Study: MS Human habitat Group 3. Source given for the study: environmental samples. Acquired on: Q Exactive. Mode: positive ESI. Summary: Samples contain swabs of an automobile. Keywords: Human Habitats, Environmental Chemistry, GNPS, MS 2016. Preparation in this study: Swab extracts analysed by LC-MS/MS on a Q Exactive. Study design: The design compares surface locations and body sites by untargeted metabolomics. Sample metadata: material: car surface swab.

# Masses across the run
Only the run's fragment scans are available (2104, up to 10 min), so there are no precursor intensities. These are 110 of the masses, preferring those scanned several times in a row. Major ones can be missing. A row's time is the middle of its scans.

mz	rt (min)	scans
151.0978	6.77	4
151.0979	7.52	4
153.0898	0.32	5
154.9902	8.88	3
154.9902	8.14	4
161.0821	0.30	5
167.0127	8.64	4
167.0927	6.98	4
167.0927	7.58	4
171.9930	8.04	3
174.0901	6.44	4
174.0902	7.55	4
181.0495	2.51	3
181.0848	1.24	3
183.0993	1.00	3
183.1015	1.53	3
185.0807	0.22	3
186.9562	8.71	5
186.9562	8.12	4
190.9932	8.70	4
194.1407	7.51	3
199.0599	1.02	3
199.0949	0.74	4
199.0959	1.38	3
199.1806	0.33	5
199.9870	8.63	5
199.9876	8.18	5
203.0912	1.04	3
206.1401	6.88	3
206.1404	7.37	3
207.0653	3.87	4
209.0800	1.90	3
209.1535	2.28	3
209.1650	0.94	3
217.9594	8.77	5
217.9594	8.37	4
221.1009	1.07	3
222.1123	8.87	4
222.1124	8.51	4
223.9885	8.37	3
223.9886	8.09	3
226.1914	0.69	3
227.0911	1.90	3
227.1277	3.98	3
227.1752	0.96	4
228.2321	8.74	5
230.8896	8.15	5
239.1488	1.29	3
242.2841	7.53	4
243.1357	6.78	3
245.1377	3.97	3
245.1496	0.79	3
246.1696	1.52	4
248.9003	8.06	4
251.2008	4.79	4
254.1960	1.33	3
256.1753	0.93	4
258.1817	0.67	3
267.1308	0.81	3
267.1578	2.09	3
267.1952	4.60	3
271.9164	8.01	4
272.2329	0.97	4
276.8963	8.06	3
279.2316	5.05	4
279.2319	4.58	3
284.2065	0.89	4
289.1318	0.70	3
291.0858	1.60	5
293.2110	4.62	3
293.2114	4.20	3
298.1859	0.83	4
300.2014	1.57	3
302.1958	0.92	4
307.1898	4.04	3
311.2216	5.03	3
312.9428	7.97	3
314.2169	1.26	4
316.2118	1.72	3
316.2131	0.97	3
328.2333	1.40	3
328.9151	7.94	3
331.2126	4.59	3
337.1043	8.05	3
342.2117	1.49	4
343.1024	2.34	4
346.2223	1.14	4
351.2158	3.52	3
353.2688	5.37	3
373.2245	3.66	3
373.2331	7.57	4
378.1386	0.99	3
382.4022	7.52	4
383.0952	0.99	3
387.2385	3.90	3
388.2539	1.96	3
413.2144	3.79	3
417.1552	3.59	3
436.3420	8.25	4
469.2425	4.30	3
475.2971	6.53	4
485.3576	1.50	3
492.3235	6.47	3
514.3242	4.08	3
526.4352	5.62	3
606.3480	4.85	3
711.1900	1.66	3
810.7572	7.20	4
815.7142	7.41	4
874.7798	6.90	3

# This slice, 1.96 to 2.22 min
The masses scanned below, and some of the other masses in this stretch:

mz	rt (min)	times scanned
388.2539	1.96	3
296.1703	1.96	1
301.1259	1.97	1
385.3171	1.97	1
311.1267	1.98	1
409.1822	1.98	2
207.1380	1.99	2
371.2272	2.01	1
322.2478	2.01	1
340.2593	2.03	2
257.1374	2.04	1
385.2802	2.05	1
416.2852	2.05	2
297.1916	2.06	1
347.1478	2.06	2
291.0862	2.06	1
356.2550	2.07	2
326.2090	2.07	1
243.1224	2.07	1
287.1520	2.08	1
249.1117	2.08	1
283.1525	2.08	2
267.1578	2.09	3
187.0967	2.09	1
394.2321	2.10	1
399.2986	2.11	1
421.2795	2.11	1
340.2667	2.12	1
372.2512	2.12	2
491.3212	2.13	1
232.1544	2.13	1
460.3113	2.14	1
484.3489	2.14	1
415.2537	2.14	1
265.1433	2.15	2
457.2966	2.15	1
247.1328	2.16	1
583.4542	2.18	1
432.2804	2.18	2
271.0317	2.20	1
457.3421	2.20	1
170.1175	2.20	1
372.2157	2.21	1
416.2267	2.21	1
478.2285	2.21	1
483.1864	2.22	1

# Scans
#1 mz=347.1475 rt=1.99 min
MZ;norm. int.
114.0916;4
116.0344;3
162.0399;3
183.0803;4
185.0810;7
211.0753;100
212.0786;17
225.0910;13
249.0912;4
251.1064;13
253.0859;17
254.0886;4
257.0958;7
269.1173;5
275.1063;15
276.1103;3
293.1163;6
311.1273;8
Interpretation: [M+H]+ of C19H22O6; a weak lead is Oc1ccc2cc1-c1cc(ccc1O)CC(O)C(O)CC(O)C(O)C2 or something close to it.
Ranked candidates for C19H22O6 [M+H]+:
Oc1ccc2cc1-c1cc(ccc1O)CC(O)C(O)CC(O)C(O)C2, p=0.35
Oc1ccc2cc1-c1cc(ccc1O)CC(O)C(O)C(O)CC(O)C2, p=0.11
none of these, p=0.54
Annotated peaks:
185.0810 C9H13O4+
211.0753 C14H11O2+
225.0910 C15H13O2+
251.1064 C17H15O2+
253.0859 C16H13O3+
257.0958 C19H13O+
269.1173 C17H17O3+ (C2H6O3 lost)
275.1063 C19H15O2+
311.1273 C19H19O4+ (2 H2O lost)

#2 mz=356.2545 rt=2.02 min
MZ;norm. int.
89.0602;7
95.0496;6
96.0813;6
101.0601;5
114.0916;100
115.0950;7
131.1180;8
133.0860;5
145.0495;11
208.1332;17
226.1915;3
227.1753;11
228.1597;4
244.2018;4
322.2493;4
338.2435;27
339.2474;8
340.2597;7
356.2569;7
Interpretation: C18H34N3O4+; most likely C18H33N3O4 as [M+H]+. No structure assigned.
Ranked candidates for C18H33N3O4 [M+H]+:
CC(=O)CCCC(=O)NCCCCCC(=O)NCCCCCC(N)=O (in silico), p=0.13
none of these, p=0.87
Annotated peaks:
95.0496 C6H7O+
96.0813 C6H10N+
101.0601 C5H9O2+
114.0916 C6H12NO+
131.1180 C6H15N2O+
145.0495 C6H9O4+
208.1332 C12H18NO2+
227.1753 C12H23N2O2+
244.2018 C12H26N3O2+
338.2435 C18H32N3O3+ (H2O lost)
356.2569 precursor

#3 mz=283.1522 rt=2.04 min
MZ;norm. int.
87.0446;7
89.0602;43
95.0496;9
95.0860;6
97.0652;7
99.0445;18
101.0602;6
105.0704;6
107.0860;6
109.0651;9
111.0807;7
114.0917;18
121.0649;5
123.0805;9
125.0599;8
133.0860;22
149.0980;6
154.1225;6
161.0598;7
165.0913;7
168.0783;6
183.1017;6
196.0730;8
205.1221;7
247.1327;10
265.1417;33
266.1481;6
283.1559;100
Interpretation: Best ion formula, uncertain: C15H23O5+. Another ion of the same compound would help confirm this.
Annotated peaks:
87.0446 C4H7O2+
89.0602 C4H9O2+
95.0496 C6H7O+
95.0860 C7H11+
97.0652 C6H9O+
99.0445 C5H7O2+
101.0602 C5H9O2+
105.0704 C8H9+
107.0860 C8H11+
109.0651 C7H9O+
111.0807 C7H11O+
121.0649 C8H9O+
123.0805 C8H11O+
125.0599 C7H9O2+
165.0913 C10H13O2+
168.0783 C9H12O3+•
183.1017 C10H15O3+
196.0730 C10H12O4+•
205.1221 C13H17O2+ (C2H6O3 lost)
247.1327 C15H19O3+ (2 H2O lost)
283.1559 precursor

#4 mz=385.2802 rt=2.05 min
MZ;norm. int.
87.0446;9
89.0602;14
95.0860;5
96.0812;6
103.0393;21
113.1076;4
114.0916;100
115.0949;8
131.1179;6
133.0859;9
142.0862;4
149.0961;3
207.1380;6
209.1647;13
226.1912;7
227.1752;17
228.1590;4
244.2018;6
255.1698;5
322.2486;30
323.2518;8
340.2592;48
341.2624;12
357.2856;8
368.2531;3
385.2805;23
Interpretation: C19H37N4O4+; most likely C19H36N4O4 as [M+H]+. No structure assigned. Likely class: Carboxylic acids and derivatives.
Ranked candidates for C19H36N4O4 [M+H]+:
NC(=O)CCCCCNC(=O)CCCCCNC(=O)CCCCCNC=O (in silico), p=0.13
none of these, p=0.87
Annotated peaks:
87.0446 C4H7O2+
95.0860 C7H11+
96.0812 C6H10N+
103.0393 C4H7O3+
114.0916 C6H12NO+
131.1179 C6H15N2O+
207.1380 C13H19O2+
209.1647 C12H21N2O+
226.1912 C12H24N3O+
227.1752 C12H23N2O2+
244.2018 C12H26N3O2+
255.1698 C13H23N2O3+
322.2486 C18H32N3O2+ (CH5NO2 lost)
340.2592 C18H34N3O3+ (CH3NO lost)
357.2856 C18H37N4O3+ (CO lost)
385.2805 precursor

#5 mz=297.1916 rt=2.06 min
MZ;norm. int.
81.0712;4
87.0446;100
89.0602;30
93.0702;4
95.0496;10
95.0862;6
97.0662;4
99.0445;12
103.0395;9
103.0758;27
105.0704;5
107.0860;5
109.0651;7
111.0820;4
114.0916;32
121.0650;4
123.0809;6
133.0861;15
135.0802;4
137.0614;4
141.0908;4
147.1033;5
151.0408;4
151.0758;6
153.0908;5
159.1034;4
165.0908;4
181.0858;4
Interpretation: [M+H]+ of C13H28O7; best candidate, uncertain: hexaethylene glycol monomethyl ether, COCCOCCOCCOCCOCCOCCO.
Ranked candidates for C13H28O7 [M+H]+:
hexaethylene glycol monomethyl ether, COCCOCCOCCOCCOCCOCCO, p=0.57
none of these, p=0.43
Annotated peaks:
87.0446 C4H7O2+
89.0602 C4H9O2+
93.0702 C7H9+
95.0496 C6H7O+
95.0862 C7H11+
99.0445 C5H7O2+
103.0395 C4H7O3+
103.0758 C5H11O2+
105.0704 C8H9+
107.0860 C8H11+
109.0651 C7H9O+
121.0650 C8H9O+
123.0809 C8H11O+
135.0802 C9H11O+
141.0908 C8H13O2+
151.0758 C9H11O2+
153.0908 C9H13O2+
181.0858 C10H13O3+

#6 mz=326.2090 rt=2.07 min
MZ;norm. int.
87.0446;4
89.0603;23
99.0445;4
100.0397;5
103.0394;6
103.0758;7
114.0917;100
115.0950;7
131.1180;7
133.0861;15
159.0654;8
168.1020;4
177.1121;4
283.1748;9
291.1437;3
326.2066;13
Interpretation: Fragments with one fitting formula: 114.0917 C6H12NO+, 103.0758 C5H11O2+, 103.0394 C4H7O3+, 100.0397 C4H6NO2+, 89.0603 C4H9O2+. Possible markers: 89.0603 (polyethylene glycol unit).

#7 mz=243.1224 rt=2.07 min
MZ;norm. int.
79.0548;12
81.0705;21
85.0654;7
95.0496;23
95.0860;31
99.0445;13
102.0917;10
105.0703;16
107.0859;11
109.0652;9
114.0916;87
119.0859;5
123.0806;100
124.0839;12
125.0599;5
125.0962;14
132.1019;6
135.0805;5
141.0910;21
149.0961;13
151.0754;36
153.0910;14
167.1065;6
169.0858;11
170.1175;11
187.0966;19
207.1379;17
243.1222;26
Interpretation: Composition C12H19O5+; not identified further.
Annotated peaks:
79.0548 C6H7+
81.0705 C6H9+
85.0654 C5H9O+
95.0496 C6H7O+
95.0860 C7H11+
99.0445 C5H7O2+
105.0703 C8H9+
107.0859 C8H11+
109.0652 C7H9O+
119.0859 C9H11+
123.0806 C8H11O+
125.0599 C7H9O2+
125.0962 C8H13O+
135.0805 C9H11O+
141.0910 C8H13O2+
149.0961 C10H13O+ (C2H6O4 lost)
151.0754 C9H11O2+ (C3H8O3 lost)
153.0910 C9H13O2+ (C3H6O3 lost)
167.1065 C10H15O2+ (C2H4O3 lost)
169.0858 C9H13O3+ (C3H6O2 lost)
187.0966 C9H15O4+ (C3H4O lost)
243.1222 precursor

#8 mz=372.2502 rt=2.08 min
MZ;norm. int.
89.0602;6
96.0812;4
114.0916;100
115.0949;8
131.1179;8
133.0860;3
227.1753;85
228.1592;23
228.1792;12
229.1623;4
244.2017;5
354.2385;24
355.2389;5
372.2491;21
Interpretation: Best ion formula, uncertain: C18H34N3O5+.
Annotated peaks:
114.0916 C6H12NO+
131.1179 C6H15N2O+
227.1753 C12H23N2O2+
228.1592 C12H22NO3+
244.2017 C12H26N3O2+
354.2385 C18H32N3O4+ (H2O lost)
372.2491 precursor

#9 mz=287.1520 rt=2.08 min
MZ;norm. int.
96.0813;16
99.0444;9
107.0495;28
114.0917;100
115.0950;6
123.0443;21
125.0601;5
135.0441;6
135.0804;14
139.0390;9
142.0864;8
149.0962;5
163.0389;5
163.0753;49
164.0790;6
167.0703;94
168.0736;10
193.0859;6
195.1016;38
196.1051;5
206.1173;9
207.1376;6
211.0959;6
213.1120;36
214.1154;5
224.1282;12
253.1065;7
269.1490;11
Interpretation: Fragments with one fitting formula: 125.0601 C7H9O2+, 123.0443 C7H7O2+, 114.0917 C6H12NO+, 107.0495 C7H7O+, 99.0444 C5H7O2+, 96.0813 C6H10N+.

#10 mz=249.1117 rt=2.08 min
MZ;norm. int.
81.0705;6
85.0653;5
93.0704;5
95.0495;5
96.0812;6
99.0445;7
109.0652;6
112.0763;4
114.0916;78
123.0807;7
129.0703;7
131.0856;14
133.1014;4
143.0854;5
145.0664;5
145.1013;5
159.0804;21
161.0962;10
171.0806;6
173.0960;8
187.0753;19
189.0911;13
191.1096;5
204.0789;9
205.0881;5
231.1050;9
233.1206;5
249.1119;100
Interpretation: Composition C14H17O4+; not identified further.
Annotated peaks:
81.0705 C6H9+
85.0653 C5H9O+
93.0704 C7H9+
95.0495 C6H7O+
99.0445 C5H7O2+
109.0652 C7H9O+
123.0807 C8H11O+
129.0703 C10H9+
131.0856 C10H11+
143.0854 C11H11+
145.1013 C11H13+
159.0804 C11H11O+ (C3H6O3 lost)
161.0962 C11H13O+ (C3H4O3 lost)
171.0806 C12H11O+ (C2H6O3 lost)
173.0960 C12H13O+ (C2H4O3 lost)
187.0753 C12H11O2+ (C2H6O2 lost)
189.0911 C12H13O2+ (C2H4O2 lost)
204.0789 C12H12O3+•
249.1119 precursor

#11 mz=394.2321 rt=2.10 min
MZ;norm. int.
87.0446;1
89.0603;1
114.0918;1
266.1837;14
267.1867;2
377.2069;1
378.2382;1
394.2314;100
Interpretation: Composition C18H33N3NaO5+; not identified further.
Annotated peaks:
87.0446 C4H7O2+
266.1837 C12H25N3NaO2+
377.2069 C18H30N2NaO5+ (NH3 lost)
394.2314 precursor

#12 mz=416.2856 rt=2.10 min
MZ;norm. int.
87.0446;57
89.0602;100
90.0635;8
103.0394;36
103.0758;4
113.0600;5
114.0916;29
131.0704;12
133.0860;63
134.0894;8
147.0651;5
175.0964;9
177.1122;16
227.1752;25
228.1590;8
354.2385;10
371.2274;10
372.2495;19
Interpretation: Best ion formula, uncertain: C18H42NO9+. Likely class: Organooxygen compounds.
Annotated peaks:
87.0446 C4H7O2+
89.0602 C4H9O2+
103.0394 C4H7O3+
113.0600 C6H9O2+
131.0704 C6H11O3+
147.0651 C6H11O4+
175.0964 C8H15O4+
177.1122 C8H17O4+
228.1590 C12H22NO3+
371.2274 C16H35O9+ (C2H7N lost)

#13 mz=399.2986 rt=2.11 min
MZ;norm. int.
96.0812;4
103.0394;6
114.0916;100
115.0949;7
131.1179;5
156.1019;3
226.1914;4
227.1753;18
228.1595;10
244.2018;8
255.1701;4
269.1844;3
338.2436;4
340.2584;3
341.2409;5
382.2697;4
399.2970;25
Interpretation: C20H39N4O4+; most likely C20H38N4O4 as [M+H]+. No structure assigned.
Ranked candidates for C20H38N4O4 [M+H]+:
CC(=O)NCCCCCC(=O)NCCCCCC(=O)NCCCCCC(N)=O (in silico), p=0.13
6-acetamido-N-[4-(6-acetamidohexanoylamino)butyl]hexanamide, CC(=O)NCCCCCC(=O)NCCCCNC(=O)CCCCCNC(C)=O, p=0.05
none of these, p=0.82
Annotated peaks:
103.0394 C4H7O3+
114.0916 C6H12NO+
131.1179 C6H15N2O+
226.1914 C12H24N3O+
227.1753 C12H23N2O2+
228.1595 C12H22NO3+
244.2018 C12H26N3O2+
338.2436 C18H32N3O3+ (C2H7NO lost)
399.2970 precursor

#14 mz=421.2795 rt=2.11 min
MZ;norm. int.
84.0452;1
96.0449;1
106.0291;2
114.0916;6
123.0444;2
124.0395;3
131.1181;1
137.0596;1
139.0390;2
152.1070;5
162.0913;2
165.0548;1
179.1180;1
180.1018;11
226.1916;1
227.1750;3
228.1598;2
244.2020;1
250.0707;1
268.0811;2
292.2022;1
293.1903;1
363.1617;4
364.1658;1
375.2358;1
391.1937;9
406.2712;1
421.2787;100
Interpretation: Comes out with scan 13, and together they fit one molecule, C20H38N4O4, as [M+H]+ there and [M+Na]+ here. That would make the ion C20H38N4NaO4+.
Annotated peaks:
84.0452 C4H6NO+
96.0449 C5H6NO+
106.0291 C6H4NO+
114.0916 C6H12NO+
123.0444 C7H7O2+
124.0395 C6H6NO2+
131.1181 C6H15N2O+
137.0596 C8H9O2+
139.0390 C7H7O3+
152.1070 C9H14NO+
162.0913 C10H12NO+
165.0548 C9H9O3+
179.1180 C10H15N2O+
180.1018 C10H14NO2+
226.1916 C12H24N3O+
227.1750 C12H23N2O2+
228.1598 C12H22NO3+
244.2020 C12H26N3O2+
292.2022 C16H26N3O2+
375.2358 C18H32N4NaO3+ (C2H6O lost)
421.2787 precursor

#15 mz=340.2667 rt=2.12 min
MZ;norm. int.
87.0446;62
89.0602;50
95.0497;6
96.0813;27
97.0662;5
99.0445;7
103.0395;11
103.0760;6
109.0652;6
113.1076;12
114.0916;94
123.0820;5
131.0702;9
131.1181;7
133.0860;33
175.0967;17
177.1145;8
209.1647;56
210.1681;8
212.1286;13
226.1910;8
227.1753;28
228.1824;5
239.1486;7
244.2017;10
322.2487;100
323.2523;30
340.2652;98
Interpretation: Fragments with one fitting formula: 131.1181 C6H15N2O+, 114.0916 C6H12NO+, 113.1076 C6H13N2+, 109.0652 C7H9O+, 103.0760 C5H11O2+, 103.0395 C4H7O3+, 99.0445 C5H7O2+, 96.0813 C6H10N+, 95.0497 C6H7O+, 89.0602 C4H9O2+, 87.0446 C4H7O2+. Possible markers: 89.0602 (polyethylene glycol unit).

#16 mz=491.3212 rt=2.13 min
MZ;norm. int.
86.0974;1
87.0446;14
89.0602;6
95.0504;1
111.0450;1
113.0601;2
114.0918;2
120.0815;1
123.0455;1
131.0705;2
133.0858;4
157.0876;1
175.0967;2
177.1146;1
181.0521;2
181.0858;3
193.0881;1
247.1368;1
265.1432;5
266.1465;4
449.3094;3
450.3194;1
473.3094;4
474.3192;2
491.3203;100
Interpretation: Fragments with one fitting formula: 131.0705 C6H11O3+, 114.0918 C6H12NO+, 113.0601 C6H9O2+, 89.0602 C4H9O2+, 87.0446 C4H7O2+. Possible markers: 89.0602 (polyethylene glycol unit).

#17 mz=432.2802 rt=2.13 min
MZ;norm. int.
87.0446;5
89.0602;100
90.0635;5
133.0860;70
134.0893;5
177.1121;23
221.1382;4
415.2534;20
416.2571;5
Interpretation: [M+NH4]+ of C18H38O10, probably Nonaethylene glycol, OCCOCCOCCOCCOCCOCCOCCOCCOCCO. Likely class: Organooxygen compounds.
Ranked candidates for C18H38O10 [M+NH4]+:
Nonaethylene glycol, OCCOCCOCCOCCOCCOCCOCCOCCOCCO, p=0.88
none of these, p=0.12
Annotated peaks:
87.0446 C4H7O2+
89.0602 C4H9O2+ (*CCOCCO)
177.1121 C8H17O4+ (*CCOCCOCCOCCO)
221.1382 C10H21O5+ (*CCOCCOCCOCCOCCO)
415.2534 C18H39O10+ (NH3 lost)

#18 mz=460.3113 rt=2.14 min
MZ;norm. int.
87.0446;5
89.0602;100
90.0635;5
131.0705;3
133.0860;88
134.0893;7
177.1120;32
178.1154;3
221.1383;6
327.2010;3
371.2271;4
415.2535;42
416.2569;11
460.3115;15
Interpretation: [M+NH4]+ of C20H42O10; best candidate, uncertain: PEG-10EO, CCOCCOCCOCCOCCOCCOCCOCCOCCOCCO. Likely class: Organooxygen compounds.
Ranked candidates for C20H42O10 [M+NH4]+:
PEG-10EO, CCOCCOCCOCCOCCOCCOCCOCCOCCOCCO, p=0.55
none of these, p=0.45
Annotated peaks:
87.0446 C4H7O2+
89.0602 C4H9O2+
177.1120 C8H17O4+
221.1383 C10H21O5+
415.2535 C18H39O10+ (C2H7N lost)
460.3115 precursor

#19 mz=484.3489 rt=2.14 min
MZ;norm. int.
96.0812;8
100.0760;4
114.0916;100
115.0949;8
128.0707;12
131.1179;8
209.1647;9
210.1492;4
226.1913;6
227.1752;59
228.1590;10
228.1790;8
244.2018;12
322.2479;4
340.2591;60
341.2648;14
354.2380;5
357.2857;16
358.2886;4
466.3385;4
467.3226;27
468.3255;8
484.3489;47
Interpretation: C24H46N5O5+; most likely C24H45N5O5 as [M+H]+. No structure assigned.
Ranked candidates for C24H45N5O5 [M+H]+:
NC(=O)CCCCCNC(=O)CCCCCNC(=O)CCCCCNC(=O)CCCCC(N)=O (in silico), p=0.19
none of these, p=0.81
Annotated peaks:
96.0812 C6H10N+
114.0916 C6H12NO+
128.0707 C6H10NO2+
131.1179 C6H15N2O+
209.1647 C12H21N2O+
210.1492 C12H20NO2+
226.1913 C12H24N3O+
227.1752 C12H23N2O2+
244.2018 C12H26N3O2+
340.2591 C18H34N3O3+
354.2380 C18H32N3O4+
357.2857 C18H37N4O3+
466.3385 C24H44N5O4+ (H2O lost)
467.3226 C24H43N4O5+ (NH3 lost)
484.3489 precursor

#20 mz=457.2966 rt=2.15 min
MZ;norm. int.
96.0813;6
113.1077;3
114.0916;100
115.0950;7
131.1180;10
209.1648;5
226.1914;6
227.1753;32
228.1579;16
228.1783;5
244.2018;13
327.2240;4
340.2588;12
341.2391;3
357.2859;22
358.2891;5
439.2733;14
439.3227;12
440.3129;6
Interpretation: Fragments with one fitting formula: 114.0916 C6H12NO+, 96.0813 C6H10N+.

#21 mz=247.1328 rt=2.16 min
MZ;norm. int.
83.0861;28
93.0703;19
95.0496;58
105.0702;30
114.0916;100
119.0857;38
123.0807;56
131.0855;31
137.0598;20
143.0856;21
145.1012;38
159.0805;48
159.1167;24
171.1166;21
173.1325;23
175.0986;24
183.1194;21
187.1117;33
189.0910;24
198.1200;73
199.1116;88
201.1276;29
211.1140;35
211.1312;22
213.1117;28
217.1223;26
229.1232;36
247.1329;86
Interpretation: Composition C15H19O3+; not identified further.
Annotated peaks:
83.0861 C6H11+
93.0703 C7H9+
95.0496 C6H7O+
105.0702 C8H9+
119.0857 C9H11+
123.0807 C8H11O+
131.0855 C10H11+
137.0598 C8H9O2+
143.0856 C11H11+
145.1012 C11H13+
159.0805 C11H11O+ (C4H8O2 lost)
159.1167 C12H15+ (C3H4O3 lost)
171.1166 C13H15+ (C2H4O3 lost)
173.1325 C13H17+ (C2H2O3 lost)
187.1117 C13H15O+ (C2H4O2 lost)
189.0910 C12H13O2+ (C3H6O lost)
199.1116 C14H15O+ (CH4O2 lost)
201.1276 C14H17O+ (CH2O2 lost)
217.1223 C14H17O2+ (CH2O lost)
229.1232 C15H17O2+ (H2O lost)
247.1329 precursor

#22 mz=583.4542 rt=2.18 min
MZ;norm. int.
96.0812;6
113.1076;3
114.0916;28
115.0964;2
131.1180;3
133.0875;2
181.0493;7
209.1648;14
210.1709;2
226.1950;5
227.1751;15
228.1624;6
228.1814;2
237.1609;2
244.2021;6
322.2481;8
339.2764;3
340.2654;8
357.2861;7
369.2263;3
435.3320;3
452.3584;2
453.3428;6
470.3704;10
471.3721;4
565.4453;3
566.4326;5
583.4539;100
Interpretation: C30H59N6O5+; most likely C30H58N6O5 as [M+H]+. No structure assigned.
Annotated peaks:
96.0812 C6H10N+
113.1076 C6H13N2+
114.0916 C6H12NO+
131.1180 C6H15N2O+
181.0493 C9H9O4+
209.1648 C12H21N2O+
227.1751 C12H23N2O2+
228.1624 C15H20N2+•
237.1609 C13H21N2O2+
244.2021 C12H26N3O2+
339.2764 C18H35N4O2+
357.2861 C18H37N4O3+
369.2263 C16H29N6O4+
452.3584 C24H46N5O3+
453.3428 C24H45N4O4+
470.3704 C24H48N5O4+
565.4453 C30H57N6O4+ (H2O lost)
583.4539 precursor

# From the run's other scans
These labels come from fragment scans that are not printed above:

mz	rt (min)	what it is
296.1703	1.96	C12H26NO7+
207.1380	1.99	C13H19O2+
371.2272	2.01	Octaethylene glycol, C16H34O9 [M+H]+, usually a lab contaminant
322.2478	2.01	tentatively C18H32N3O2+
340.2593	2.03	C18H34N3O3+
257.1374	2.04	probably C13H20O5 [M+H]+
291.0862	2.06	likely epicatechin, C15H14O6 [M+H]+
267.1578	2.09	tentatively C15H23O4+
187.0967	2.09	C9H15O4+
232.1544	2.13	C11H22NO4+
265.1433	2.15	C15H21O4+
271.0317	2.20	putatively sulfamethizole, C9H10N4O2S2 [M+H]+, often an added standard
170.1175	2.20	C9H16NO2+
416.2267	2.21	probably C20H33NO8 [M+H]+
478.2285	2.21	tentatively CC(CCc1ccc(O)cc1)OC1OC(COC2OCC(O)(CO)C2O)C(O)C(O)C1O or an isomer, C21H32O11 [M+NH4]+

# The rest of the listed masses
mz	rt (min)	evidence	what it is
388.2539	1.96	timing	probably [M+NH4]+ of the molecule that gives 371.2272 (Octaethylene glycol), usually a lab contaminant
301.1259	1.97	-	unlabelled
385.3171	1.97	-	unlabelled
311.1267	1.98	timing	probably [M+H-2H2O]+ of the molecule that gives 347.1478 (tentatively Oc1ccc2cc1-c1cc(ccc1O)CC(O)C(O)CC(O)C(O)C2 or an isomer)
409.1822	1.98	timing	probably [M+K]+ of the molecule that gives 371.2272 (Octaethylene glycol), usually a lab contaminant
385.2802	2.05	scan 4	probably C19H36N4O4 [M+H]+
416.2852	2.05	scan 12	tentatively C18H42NO9+, in a PEG-type series, so probably a contaminant
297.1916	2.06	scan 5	tentatively hexaethylene glycol monomethyl ether, C13H28O7 [M+H]+, usually a lab contaminant
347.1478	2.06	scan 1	tentatively Oc1ccc2cc1-c1cc(ccc1O)CC(O)C(O)CC(O)C(O)C2 or an isomer, C19H22O6 [M+H]+
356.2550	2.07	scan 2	probably C18H33N3O4 [M+H]+
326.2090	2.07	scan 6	unlabelled
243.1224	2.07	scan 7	C12H19O5+
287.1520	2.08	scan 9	unlabelled
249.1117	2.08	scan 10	C14H17O4+
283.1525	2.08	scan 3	tentatively C15H23O5+
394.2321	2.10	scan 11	C18H33N3NaO5+
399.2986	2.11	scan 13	probably C20H38N4O4 [M+H]+
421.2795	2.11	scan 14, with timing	probably [M+Na]+ of the molecule that gives 399.2986 (C20H38N4O4)
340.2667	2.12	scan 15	unlabelled
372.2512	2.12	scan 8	tentatively C18H34N3O5+
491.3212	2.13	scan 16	unlabelled
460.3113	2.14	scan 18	tentatively PEG-10EO, C20H42O10 [M+NH4]+, usually a lab contaminant
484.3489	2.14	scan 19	probably C24H45N5O5 [M+H]+
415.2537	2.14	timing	probably [M+H]+ of the molecule that gives 432.2804 (likely Nonaethylene glycol), usually a lab contaminant
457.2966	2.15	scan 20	unlabelled
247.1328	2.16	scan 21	C15H19O3+
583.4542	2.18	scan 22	probably C30H58N6O5 [M+H]+
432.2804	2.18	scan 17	likely Nonaethylene glycol, C18H38O10 [M+NH4]+, usually a lab contaminant
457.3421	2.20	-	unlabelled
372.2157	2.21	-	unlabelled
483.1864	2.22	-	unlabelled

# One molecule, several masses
- At 2.01 min, 3 masses probably come from one molecule, Octaethylene glycol (C16H34O9), usually a lab contaminant: 371.2272 [M+H]+, 388.2539 [M+NH4]+ and 409.1822 [M+K]+.
- At 2.06 min, 2 masses probably come from one molecule, tentatively Oc1ccc2cc1-c1cc(ccc1O)CC(O)C(O)CC(O)C(O)C2 or an isomer (C19H22O6): 347.1478 [M+H]+ and 311.1267 [M+H-2H2O]+.
- At 2.11 min, 2 masses probably come from one molecule, C20H38N4O4: 399.2986 [M+H]+ and 421.2795 [M+Na]+.
- At 2.18 min, 2 masses probably come from one molecule, likely Nonaethylene glycol (C18H38O10), usually a lab contaminant: 432.2804 [M+NH4]+ and 415.2537 [M+H]+.